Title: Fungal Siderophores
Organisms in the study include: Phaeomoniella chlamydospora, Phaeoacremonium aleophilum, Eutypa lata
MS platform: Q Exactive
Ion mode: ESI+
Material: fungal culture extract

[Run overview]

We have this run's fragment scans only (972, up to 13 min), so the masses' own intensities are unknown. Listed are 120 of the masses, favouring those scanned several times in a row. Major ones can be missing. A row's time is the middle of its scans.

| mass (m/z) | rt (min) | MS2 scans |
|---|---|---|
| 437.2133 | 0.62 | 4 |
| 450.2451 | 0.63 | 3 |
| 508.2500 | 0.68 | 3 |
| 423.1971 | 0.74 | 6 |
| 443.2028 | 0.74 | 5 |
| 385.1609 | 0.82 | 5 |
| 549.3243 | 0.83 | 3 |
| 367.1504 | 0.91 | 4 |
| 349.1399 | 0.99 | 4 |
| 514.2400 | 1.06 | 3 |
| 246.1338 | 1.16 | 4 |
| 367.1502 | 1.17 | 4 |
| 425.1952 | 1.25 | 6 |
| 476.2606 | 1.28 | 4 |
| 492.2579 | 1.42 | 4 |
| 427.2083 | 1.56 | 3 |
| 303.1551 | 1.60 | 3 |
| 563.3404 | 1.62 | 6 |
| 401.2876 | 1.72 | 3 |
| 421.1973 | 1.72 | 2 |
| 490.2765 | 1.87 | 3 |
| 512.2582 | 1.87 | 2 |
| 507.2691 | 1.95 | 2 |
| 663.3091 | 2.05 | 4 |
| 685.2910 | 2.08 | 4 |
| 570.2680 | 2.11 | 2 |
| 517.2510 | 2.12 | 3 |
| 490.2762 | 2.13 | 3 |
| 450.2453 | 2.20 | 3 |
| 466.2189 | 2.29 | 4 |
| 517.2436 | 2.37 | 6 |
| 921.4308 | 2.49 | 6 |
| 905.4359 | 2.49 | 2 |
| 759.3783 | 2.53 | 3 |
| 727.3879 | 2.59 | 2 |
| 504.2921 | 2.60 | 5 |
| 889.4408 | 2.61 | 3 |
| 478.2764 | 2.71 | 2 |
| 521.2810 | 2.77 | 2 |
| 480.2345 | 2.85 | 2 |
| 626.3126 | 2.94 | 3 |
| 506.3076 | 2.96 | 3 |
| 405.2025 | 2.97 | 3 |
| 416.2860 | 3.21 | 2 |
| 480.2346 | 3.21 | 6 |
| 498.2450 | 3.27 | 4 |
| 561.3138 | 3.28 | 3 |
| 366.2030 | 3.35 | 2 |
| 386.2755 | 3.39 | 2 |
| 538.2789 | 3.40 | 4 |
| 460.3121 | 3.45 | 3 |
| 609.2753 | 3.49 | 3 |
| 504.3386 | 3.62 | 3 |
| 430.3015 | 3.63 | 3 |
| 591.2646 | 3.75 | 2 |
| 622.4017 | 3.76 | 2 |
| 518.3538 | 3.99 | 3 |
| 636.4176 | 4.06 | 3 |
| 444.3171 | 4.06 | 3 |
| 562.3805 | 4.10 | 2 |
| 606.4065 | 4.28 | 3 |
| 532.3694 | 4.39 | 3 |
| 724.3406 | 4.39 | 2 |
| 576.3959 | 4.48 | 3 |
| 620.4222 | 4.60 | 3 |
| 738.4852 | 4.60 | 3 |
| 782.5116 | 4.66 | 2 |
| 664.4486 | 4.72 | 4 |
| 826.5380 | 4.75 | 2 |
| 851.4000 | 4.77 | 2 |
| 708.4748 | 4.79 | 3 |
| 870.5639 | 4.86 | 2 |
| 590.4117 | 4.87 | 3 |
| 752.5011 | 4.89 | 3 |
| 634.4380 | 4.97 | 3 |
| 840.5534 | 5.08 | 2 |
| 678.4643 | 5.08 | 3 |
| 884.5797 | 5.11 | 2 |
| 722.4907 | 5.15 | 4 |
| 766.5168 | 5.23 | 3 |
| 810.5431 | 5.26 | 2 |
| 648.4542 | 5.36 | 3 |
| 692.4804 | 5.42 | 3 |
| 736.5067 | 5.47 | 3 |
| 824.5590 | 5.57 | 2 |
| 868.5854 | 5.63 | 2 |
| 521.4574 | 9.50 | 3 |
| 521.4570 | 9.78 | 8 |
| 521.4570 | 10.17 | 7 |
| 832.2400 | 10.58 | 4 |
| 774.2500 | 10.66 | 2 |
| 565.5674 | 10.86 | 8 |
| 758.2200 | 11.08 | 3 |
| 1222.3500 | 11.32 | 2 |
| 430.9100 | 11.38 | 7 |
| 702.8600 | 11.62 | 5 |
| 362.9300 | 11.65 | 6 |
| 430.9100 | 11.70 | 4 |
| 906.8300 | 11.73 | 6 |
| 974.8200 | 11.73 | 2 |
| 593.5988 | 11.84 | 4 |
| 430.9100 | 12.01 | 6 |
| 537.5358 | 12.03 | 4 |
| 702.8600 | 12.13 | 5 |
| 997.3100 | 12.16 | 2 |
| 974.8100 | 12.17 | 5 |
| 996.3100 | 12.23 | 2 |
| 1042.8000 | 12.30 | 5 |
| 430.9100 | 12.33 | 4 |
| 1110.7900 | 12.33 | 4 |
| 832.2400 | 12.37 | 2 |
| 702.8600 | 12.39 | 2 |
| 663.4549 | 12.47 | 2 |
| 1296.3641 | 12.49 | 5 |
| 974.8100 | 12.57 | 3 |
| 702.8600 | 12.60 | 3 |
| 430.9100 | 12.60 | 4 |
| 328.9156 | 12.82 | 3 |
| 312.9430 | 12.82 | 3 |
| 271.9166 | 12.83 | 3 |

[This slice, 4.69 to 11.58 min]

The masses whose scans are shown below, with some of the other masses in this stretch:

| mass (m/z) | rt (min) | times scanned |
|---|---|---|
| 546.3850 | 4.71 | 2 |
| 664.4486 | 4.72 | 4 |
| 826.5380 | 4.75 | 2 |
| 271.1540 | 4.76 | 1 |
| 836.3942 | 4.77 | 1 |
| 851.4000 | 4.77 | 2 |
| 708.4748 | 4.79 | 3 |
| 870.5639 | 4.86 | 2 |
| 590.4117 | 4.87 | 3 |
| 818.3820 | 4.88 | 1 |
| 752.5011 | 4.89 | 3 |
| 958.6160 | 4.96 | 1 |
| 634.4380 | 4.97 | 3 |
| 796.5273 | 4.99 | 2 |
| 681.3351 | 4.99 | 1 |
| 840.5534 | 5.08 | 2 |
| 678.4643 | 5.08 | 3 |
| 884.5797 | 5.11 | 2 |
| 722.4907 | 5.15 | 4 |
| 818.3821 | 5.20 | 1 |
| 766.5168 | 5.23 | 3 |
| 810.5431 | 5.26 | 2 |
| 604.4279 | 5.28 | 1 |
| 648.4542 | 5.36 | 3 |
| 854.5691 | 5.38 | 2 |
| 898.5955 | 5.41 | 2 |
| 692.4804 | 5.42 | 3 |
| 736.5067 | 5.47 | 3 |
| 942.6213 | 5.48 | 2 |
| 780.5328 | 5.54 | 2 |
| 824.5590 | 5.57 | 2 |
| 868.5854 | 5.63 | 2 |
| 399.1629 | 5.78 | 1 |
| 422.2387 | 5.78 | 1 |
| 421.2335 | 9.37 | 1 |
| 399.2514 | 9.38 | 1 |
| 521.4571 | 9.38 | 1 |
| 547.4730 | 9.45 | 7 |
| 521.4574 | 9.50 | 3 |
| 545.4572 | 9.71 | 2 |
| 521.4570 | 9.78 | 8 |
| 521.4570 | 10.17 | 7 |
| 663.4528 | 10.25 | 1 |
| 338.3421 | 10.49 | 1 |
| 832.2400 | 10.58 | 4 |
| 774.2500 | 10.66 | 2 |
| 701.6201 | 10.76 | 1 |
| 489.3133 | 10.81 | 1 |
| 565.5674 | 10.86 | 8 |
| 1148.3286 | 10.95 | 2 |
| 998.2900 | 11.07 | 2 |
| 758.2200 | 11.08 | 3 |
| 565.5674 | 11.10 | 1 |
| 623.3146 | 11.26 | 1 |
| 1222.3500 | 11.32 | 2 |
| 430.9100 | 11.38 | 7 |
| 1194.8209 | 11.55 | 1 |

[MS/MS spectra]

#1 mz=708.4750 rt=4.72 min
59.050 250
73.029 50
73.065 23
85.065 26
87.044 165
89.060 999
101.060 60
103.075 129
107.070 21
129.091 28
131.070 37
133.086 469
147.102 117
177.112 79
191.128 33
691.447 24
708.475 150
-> Ion C32H70NO15+, likely [M+NH4]+ of C32H66O15; structure open. Estimated probability 0.85.
Peak formulas, by exact mass:
m/z 708.475 C32H70NO15+ (precursor)
m/z 177.112 C8H17O4+
m/z 147.102 C7H15O3+
m/z 133.086 C6H13O3+
m/z 103.075 C5H11O2+
m/z 101.060 C5H9O2+
m/z 89.060 C4H9O2+
m/z 87.044 C4H7O2+
m/z 73.029 C3H5O2+
m/z 59.050 C3H7O+

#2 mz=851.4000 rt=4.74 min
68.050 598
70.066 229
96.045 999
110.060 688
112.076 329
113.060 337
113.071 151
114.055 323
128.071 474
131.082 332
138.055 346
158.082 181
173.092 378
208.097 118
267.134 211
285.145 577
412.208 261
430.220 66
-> Fragments with one fitting formula: 70.066 C4H8N+, 68.050 C4H6N+. Possible markers: 70.066 (proline immonium).

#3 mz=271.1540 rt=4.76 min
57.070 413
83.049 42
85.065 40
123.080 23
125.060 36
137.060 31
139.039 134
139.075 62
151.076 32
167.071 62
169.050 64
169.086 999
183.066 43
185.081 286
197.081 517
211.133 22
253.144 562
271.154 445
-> Ion formula C14H23O5+; adduct and structure open. Estimated probability 1.00.
Peak formulas, by exact mass:
m/z 271.154 C14H23O5+ (precursor)
m/z 253.144 C14H21O4+ (H2O lost)
m/z 197.081 C10H13O4+ (C4H10O lost)
m/z 185.081 C9H13O4+ (C5H10O lost)
m/z 183.066 C9H11O4+ (C5H12O lost)
m/z 169.086 C9H13O3+ (C5H10O2 lost)
m/z 169.050 C8H9O4+ (C6H14O lost)
m/z 167.071 C9H11O3+ (C5H12O2 lost)
m/z 139.075 C8H11O2+ (C6H12O3 lost)
m/z 139.039 C7H7O3+ (C7H16O2 lost)
m/z 83.049 C5H7O+ (C9H16O4 lost)
m/z 57.070 C4H9+

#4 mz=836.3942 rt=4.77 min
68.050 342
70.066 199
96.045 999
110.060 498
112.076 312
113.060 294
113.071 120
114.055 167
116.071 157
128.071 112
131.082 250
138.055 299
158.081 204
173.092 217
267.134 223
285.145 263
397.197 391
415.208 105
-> Fragments with one fitting formula: 116.071 C5H10NO2+, 114.055 C5H8NO2+, 70.066 C4H8N+, 68.050 C4H6N+. Possible markers: 70.066 (proline immonium).

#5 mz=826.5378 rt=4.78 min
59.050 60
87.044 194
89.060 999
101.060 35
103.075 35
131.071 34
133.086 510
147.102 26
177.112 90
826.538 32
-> Ion C37H80NO18+, likely [M+NH4]+ of C37H76O18; structure open. Estimated probability 0.76.
Peak formulas, by exact mass:
m/z 826.538 C37H80NO18+ (precursor)
m/z 177.112 C8H17O4+
m/z 133.086 C6H13O3+
m/z 89.060 C4H9O2+
m/z 87.044 C4H7O2+
m/z 59.050 C3H7O+

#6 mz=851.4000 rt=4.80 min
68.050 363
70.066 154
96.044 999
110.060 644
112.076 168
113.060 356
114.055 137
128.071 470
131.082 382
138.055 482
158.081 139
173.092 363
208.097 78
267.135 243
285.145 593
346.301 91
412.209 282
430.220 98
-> Fragments with one fitting formula: 114.055 C5H8NO2+, 70.066 C4H8N+, 68.050 C4H6N+. Possible markers: 70.066 (proline immonium).

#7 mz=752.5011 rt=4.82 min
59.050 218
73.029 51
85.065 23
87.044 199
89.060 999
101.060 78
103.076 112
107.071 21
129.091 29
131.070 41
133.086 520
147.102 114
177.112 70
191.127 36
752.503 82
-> Ion C34H74NO16+, likely [M+NH4]+ of C34H70O16; structure open. Estimated probability 0.83.
Peak formulas, by exact mass:
m/z 752.503 C34H74NO16+ (precursor)
m/z 177.112 C8H17O4+
m/z 147.102 C7H15O3+
m/z 133.086 C6H13O3+
m/z 131.070 C6H11O3+
m/z 103.076 C5H11O2+
m/z 101.060 C5H9O2+
m/z 89.060 C4H9O2+
m/z 87.044 C4H7O2+
m/z 73.029 C3H5O2+
m/z 59.050 C3H7O+

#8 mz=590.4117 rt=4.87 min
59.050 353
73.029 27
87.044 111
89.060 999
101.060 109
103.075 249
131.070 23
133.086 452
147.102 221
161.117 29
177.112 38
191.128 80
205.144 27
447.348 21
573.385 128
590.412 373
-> Ion C27H60NO12+, likely [M+NH4]+ of C27H56O12; structure open. Estimated probability 0.97.
Peak formulas, by exact mass:
m/z 590.412 C27H60NO12+ (precursor)
m/z 573.385 C27H57O12+ (NH3 lost)
m/z 191.128 C9H19O4+
m/z 147.102 C7H15O3+
m/z 133.086 C6H13O3+
m/z 103.075 C5H11O2+
m/z 101.060 C5H9O2+
m/z 89.060 C4H9O2+
m/z 87.044 C4H7O2+
m/z 59.050 C3H7O+

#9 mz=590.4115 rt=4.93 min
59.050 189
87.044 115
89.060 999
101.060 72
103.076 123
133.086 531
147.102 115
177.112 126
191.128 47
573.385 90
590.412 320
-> Ion C27H60NO12+, likely [M+NH4]+ of C27H56O12; structure open. Estimated probability 0.97.
Peak formulas, by exact mass:
m/z 590.412 C27H60NO12+ (precursor)
m/z 573.385 C27H57O12+ (NH3 lost)
m/z 191.128 C9H19O4+
m/z 177.112 C8H17O4+
m/z 147.102 C7H15O3+
m/z 133.086 C6H13O3+
m/z 103.076 C5H11O2+
m/z 101.060 C5H9O2+
m/z 89.060 C4H9O2+
m/z 87.044 C4H7O2+
m/z 59.050 C3H7O+

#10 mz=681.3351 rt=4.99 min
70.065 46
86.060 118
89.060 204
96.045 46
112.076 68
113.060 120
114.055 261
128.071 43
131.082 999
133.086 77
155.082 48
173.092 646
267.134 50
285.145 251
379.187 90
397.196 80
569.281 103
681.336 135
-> Fragments with one fitting formula: 114.055 C5H8NO2+, 89.060 C4H9O2+, 86.060 C4H8NO+. Possible markers: 89.060 (polyethylene glycol unit).

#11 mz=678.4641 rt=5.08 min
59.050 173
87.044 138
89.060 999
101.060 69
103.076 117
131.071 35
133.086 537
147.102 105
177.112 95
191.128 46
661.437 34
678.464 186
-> Ion C31H68NO14+, likely [M+NH4]+ of C31H64O14; structure open. Estimated probability 0.95. Class: Organooxygen compounds.
Peak formulas, by exact mass:
m/z 678.464 C31H68NO14+ (precursor)
m/z 191.128 C9H19O4+
m/z 177.112 C8H17O4+
m/z 147.102 C7H15O3+
m/z 133.086 C6H13O3+
m/z 103.076 C5H11O2+
m/z 101.060 C5H9O2+
m/z 89.060 C4H9O2+
m/z 87.044 C4H7O2+
m/z 59.050 C3H7O+

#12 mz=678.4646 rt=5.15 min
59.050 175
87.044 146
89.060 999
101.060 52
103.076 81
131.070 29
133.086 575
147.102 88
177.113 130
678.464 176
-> Ion C31H68NO14+, likely [M+NH4]+ of C31H64O14; structure open. Estimated probability 0.94. Class: Organooxygen compounds.
Peak formulas, by exact mass:
m/z 678.464 C31H68NO14+ (precursor)
m/z 177.113 C8H17O4+
m/z 147.102 C7H15O3+
m/z 133.086 C6H13O3+
m/z 103.076 C5H11O2+
m/z 101.060 C5H9O2+
m/z 89.060 C4H9O2+
m/z 87.044 C4H7O2+
m/z 59.050 C3H7O+

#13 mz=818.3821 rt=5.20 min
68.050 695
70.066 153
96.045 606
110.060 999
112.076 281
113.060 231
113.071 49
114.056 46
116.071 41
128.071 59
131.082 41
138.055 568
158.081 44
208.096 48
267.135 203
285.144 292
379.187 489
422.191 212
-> Fragments with one fitting formula: 70.066 C4H8N+, 68.050 C4H6N+. Possible markers: 70.066 (proline immonium).

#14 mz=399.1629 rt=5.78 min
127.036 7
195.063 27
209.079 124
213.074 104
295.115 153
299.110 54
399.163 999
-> Best ion formula, uncertain: C17H28NaO9+. Estimated probability 0.79.
Peak formulas, by exact mass:
m/z 399.163 C17H28NaO9+ (precursor)
m/z 299.110 C12H20NaO7+ (C5H8O2 lost)
m/z 213.074 C8H14NaO5+ (C9H14O4 lost)
m/z 209.079 C9H14NaO4+ (C8H14O5 lost)
m/z 195.063 C8H12NaO4+
m/z 127.036 C4H8NaO3+

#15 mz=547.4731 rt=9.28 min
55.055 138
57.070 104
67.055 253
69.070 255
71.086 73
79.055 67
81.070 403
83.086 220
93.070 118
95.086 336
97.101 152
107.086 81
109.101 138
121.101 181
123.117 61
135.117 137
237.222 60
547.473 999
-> Ion C35H63O4+, likely [M+H-H2O]+ of C35H64O5; structure open. Estimated probability 0.95.
Peak formulas, by exact mass:
m/z 547.473 C35H63O4+ (precursor)
m/z 237.222 C16H29O+
m/z 135.117 C10H15+
m/z 123.117 C9H15+
m/z 121.101 C9H13+
m/z 109.101 C8H13+
m/z 107.086 C8H11+
m/z 97.101 C7H13+
m/z 95.086 C7H11+
m/z 93.070 C7H9+
m/z 83.086 C6H11+
m/z 81.070 C6H9+
m/z 79.055 C6H7+
m/z 71.086 C5H11+
m/z 69.070 C5H9+
m/z 67.055 C5H7+
m/z 57.070 C4H9+
m/z 55.055 C4H7+

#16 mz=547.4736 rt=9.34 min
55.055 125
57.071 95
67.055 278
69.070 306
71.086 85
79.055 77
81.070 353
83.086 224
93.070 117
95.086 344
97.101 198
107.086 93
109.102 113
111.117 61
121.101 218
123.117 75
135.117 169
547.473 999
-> Ion C35H63O4+, likely [M+H-H2O]+ of C35H64O5; structure open. Estimated probability 0.95. Class: Glycerolipids.
Peak formulas, by exact mass:
m/z 547.473 C35H63O4+ (precursor)
m/z 135.117 C10H15+
m/z 123.117 C9H15+
m/z 121.101 C9H13+
m/z 111.117 C8H15+
m/z 109.102 C8H13+
m/z 107.086 C8H11+
m/z 97.101 C7H13+
m/z 95.086 C7H11+
m/z 93.070 C7H9+
m/z 83.086 C6H11+
m/z 81.070 C6H9+
m/z 79.055 C6H7+
m/z 71.086 C5H11+
m/z 69.070 C5H9+
m/z 67.055 C5H7+
m/z 57.071 C4H9+
m/z 55.055 C4H7+

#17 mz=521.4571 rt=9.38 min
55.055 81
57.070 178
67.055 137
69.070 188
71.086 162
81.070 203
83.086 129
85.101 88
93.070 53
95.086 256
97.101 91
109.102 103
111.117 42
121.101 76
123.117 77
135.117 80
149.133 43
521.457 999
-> Ion C33H61O4+, likely [M+H-H2O]+ of C33H62O5; structure open. Estimated probability 0.93. Class: Glycerolipids.
Peak formulas, by exact mass:
m/z 521.457 C33H61O4+ (precursor)
m/z 149.133 C11H17+
m/z 135.117 C10H15+
m/z 123.117 C9H15+
m/z 121.101 C9H13+
m/z 111.117 C8H15+
m/z 109.102 C8H13+
m/z 97.101 C7H13+
m/z 95.086 C7H11+
m/z 93.070 C7H9+
m/z 85.101 C6H13+
m/z 83.086 C6H11+
m/z 81.070 C6H9+
m/z 71.086 C5H11+
m/z 69.070 C5H9+
m/z 67.055 C5H7+
m/z 57.070 C4H9+
m/z 55.055 C4H7+

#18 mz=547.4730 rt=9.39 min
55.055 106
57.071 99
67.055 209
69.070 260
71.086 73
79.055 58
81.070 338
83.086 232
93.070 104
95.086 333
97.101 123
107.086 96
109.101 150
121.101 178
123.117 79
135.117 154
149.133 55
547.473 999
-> Ion C35H63O4+, likely [M+H-H2O]+ of C35H64O5; structure open. Estimated probability 0.95. Class: Glycerolipids.
Peak formulas, by exact mass:
m/z 547.473 C35H63O4+ (precursor)
m/z 149.133 C11H17+
m/z 135.117 C10H15+
m/z 123.117 C9H15+
m/z 121.101 C9H13+
m/z 109.101 C8H13+
m/z 107.086 C8H11+
m/z 97.101 C7H13+
m/z 95.086 C7H11+
m/z 93.070 C7H9+
m/z 83.086 C6H11+
m/z 81.070 C6H9+
m/z 79.055 C6H7+
m/z 71.086 C5H11+
m/z 69.070 C5H9+
m/z 67.055 C5H7+
m/z 57.071 C4H9+
m/z 55.055 C4H7+

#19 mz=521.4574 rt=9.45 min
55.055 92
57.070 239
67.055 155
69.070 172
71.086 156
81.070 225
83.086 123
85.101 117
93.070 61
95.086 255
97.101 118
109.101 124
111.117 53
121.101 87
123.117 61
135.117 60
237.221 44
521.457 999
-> Ion C33H61O4+, likely [M+H-H2O]+ of C33H62O5; structure open. Estimated probability 0.93.
Peak formulas, by exact mass:
m/z 521.457 C33H61O4+ (precursor)
m/z 237.221 C16H29O+
m/z 135.117 C10H15+
m/z 123.117 C9H15+
m/z 121.101 C9H13+
m/z 111.117 C8H15+
m/z 109.101 C8H13+
m/z 97.101 C7H13+
m/z 95.086 C7H11+
m/z 93.070 C7H9+
m/z 85.101 C6H13+
m/z 83.086 C6H11+
m/z 81.070 C6H9+
m/z 71.086 C5H11+
m/z 69.070 C5H9+
m/z 67.055 C5H7+
m/z 57.070 C4H9+
m/z 55.055 C4H7+

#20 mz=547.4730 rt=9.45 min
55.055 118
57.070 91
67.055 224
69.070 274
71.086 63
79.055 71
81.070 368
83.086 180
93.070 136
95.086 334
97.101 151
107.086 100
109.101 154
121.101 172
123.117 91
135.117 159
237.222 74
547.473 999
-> Ion C35H63O4+, likely [M+H-H2O]+ of C35H64O5; structure open. Estimated probability 0.95.
Peak formulas, by exact mass:
m/z 547.473 C35H63O4+ (precursor)
m/z 237.222 C16H29O+
m/z 135.117 C10H15+
m/z 123.117 C9H15+
m/z 121.101 C9H13+
m/z 109.101 C8H13+
m/z 107.086 C8H11+
m/z 97.101 C7H13+
m/z 95.086 C7H11+
m/z 93.070 C7H9+
m/z 83.086 C6H11+
m/z 81.070 C6H9+
m/z 79.055 C6H7+
m/z 71.086 C5H11+
m/z 69.070 C5H9+
m/z 67.055 C5H7+
m/z 57.070 C4H9+
m/z 55.055 C4H7+

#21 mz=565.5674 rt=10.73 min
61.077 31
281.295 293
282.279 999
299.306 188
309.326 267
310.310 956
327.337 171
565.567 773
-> Likely N-[2-(hexadecanoylamino)ethyl]octadecanamide, CCCCCCCCCCCCCCCCCC(=O)NCCNC(=O)CCCCCCCCCCCCCCC or a close isomer (C36H72N2O2, [M+H]+). Estimated probability 0.73.
Peak formulas, by exact mass:
m/z 565.567 C36H73N2O2+ (precursor)
m/z 327.337 C20H43N2O+
m/z 310.310 C20H40NO+
m/z 309.326 C20H41N2+
m/z 299.306 C18H39N2O+
m/z 282.279 C18H36NO+
m/z 281.295 C18H37N2+

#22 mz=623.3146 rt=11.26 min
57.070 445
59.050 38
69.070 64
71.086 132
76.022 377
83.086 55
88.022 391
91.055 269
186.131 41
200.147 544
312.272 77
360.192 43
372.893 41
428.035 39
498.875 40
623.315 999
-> Fragments with one fitting formula: 91.055 C7H7+, 83.086 C6H11+, 71.086 C5H11+, 69.070 C5H9+, 59.050 C3H7O+, 57.070 C4H9+. Possible markers: 91.055 (benzyl or tropylium).

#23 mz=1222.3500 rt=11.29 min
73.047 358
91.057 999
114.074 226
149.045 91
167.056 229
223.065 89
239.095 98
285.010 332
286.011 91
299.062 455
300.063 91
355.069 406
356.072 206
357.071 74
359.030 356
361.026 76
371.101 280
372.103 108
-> Likely siloxane background ion. Estimated probability 0.95.

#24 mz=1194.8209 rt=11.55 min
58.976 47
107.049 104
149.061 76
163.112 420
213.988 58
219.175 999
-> [M+NH4]+ of C73H108O12; best candidate, uncertain: Antioxidant 1010, CC(C)(C)c1cc(CCC(=O)OCC(COC(=O)CCc2cc(C(C)(C)C)c(O)c(C(C)(C)C)c2)(COC(=O)CCc2cc(C(C)(C)C)c(O)c(C(C)(C)C)c2)COC(=O)CCc2cc(C(C)(C)C)c(O)c(C(C)(C)C)c2)cc(C(C)(C)C)c1O. Estimated probability 0.68.
Possible structures for C73H108O12 [M+NH4]+ (probability):
Antioxidant 1010, CC(C)(C)c1cc(CCC(=O)OCC(COC(=O)CCc2cc(C(C)(C)C)c(O)c(C(C)(C)C)c2)(COC(=O)CCc2cc(C(C)(C)C)c(O)c(C(C)(C)C)c2)COC(=O)CCc2cc(C(C)(C)C)c(O)c(C(C)(C)C)c2)cc(C(C)(C)C)c1O, p=68%
not listed, p=32%
Peak formulas, by exact mass:
m/z 219.175 C15H23O+
m/z 163.112 C11H15O+
m/z 149.061 C9H9O2+
m/z 107.049 C7H7O+

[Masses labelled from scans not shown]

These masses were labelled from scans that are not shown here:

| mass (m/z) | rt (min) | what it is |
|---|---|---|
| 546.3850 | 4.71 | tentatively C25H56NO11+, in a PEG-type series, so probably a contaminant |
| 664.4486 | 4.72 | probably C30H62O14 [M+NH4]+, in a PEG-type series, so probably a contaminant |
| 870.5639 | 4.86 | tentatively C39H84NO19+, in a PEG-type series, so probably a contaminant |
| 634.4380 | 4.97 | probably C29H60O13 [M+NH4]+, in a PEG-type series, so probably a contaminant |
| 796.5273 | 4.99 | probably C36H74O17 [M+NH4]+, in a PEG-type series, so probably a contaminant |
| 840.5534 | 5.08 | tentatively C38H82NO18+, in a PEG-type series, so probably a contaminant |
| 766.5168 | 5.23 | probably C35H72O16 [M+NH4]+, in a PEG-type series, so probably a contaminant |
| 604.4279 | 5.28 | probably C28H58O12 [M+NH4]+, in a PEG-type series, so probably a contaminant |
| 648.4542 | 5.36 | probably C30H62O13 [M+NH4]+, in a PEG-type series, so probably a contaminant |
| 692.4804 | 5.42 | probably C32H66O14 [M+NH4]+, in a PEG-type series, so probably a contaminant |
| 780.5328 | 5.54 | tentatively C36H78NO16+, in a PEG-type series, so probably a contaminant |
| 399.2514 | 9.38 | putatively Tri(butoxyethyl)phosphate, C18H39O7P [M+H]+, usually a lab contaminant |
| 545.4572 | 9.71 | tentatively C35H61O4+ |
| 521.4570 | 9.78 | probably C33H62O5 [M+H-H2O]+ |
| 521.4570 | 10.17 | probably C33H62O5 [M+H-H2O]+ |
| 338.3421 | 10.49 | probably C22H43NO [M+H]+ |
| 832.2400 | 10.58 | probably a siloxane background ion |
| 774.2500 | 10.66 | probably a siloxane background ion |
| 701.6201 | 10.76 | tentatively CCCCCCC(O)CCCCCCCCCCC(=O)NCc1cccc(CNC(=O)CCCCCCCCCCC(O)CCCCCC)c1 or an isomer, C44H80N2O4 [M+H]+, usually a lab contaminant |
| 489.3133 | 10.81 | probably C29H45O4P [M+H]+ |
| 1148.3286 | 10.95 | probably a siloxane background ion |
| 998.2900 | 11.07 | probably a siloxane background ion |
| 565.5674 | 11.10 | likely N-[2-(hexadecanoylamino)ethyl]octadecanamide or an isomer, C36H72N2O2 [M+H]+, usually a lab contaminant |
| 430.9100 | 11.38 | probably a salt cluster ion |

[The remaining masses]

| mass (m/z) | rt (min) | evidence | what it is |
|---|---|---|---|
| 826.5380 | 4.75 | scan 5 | probably C37H76O18 [M+NH4]+, in a PEG-type series, so probably a contaminant |
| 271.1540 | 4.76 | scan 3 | C14H23O5+ |
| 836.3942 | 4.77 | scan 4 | not assigned |
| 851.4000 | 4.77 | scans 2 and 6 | not assigned |
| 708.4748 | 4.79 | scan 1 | probably C32H66O15 [M+NH4]+, in a PEG-type series, so probably a contaminant |
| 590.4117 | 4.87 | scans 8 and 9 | probably C27H56O12 [M+NH4]+, in a PEG-type series, so probably a contaminant |
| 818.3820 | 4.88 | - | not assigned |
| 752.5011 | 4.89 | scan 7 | probably C34H70O16 [M+NH4]+, in a PEG-type series, so probably a contaminant |
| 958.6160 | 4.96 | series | likely an ethoxylated polymer, in a series with steps of C2H4O |
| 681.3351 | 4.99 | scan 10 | not assigned |
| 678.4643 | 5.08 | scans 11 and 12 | probably C31H64O14 [M+NH4]+, in a PEG-type series, so probably a contaminant |
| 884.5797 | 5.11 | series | likely an ethoxylated polymer, in a series with steps of C2H4O |
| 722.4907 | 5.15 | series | likely an ethoxylated polymer, in a series with steps of C2H4O |
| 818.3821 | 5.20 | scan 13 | not assigned |
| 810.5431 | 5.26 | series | likely an ethoxylated polymer, in a series with steps of C2H4O |
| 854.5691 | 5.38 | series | likely an ethoxylated polymer, in a series with steps of C2H4O |
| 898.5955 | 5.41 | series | likely an ethoxylated polymer, in a series with steps of C2H4O |
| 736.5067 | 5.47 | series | likely an ethoxylated polymer, in a series with steps of C2H4O |
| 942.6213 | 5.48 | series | likely an ethoxylated polymer, in a series with steps of C2H4O |
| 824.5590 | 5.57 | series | likely an ethoxylated polymer, in a series with steps of C2H4O |
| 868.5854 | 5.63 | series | likely an ethoxylated polymer, in a series with steps of C2H4O |
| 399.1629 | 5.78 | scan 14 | tentatively C17H28NaO9+ |
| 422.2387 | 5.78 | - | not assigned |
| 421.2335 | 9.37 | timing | probably [M+Na]+ of the molecule that gives 399.2514 (putatively Tri(butoxyethyl)phosphate), usually a lab contaminant |
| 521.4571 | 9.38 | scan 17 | probably C33H62O5 [M+H-H2O]+ |
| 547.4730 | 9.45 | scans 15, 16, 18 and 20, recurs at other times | probably C35H64O5 [M+H-H2O]+ (perhaps background, or a peak's tail) |
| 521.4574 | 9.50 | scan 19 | probably C33H62O5 [M+H-H2O]+ |
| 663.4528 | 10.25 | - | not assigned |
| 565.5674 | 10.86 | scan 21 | likely N-[2-(hexadecanoylamino)ethyl]octadecanamide or an isomer, C36H72N2O2 [M+H]+, usually a lab contaminant |
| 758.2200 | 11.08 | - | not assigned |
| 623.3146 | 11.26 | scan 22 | not assigned |
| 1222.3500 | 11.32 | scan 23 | probably a siloxane background ion |
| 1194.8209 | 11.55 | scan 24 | tentatively Antioxidant 1010, C73H108O12 [M+NH4]+, usually a lab contaminant |

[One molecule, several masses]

- At 9.38 min, 2 masses probably come from one molecule, putatively Tri(butoxyethyl)phosphate (C18H39O7P), usually a lab contaminant: 399.2514 [M+H]+ and 421.2335 [M+Na]+.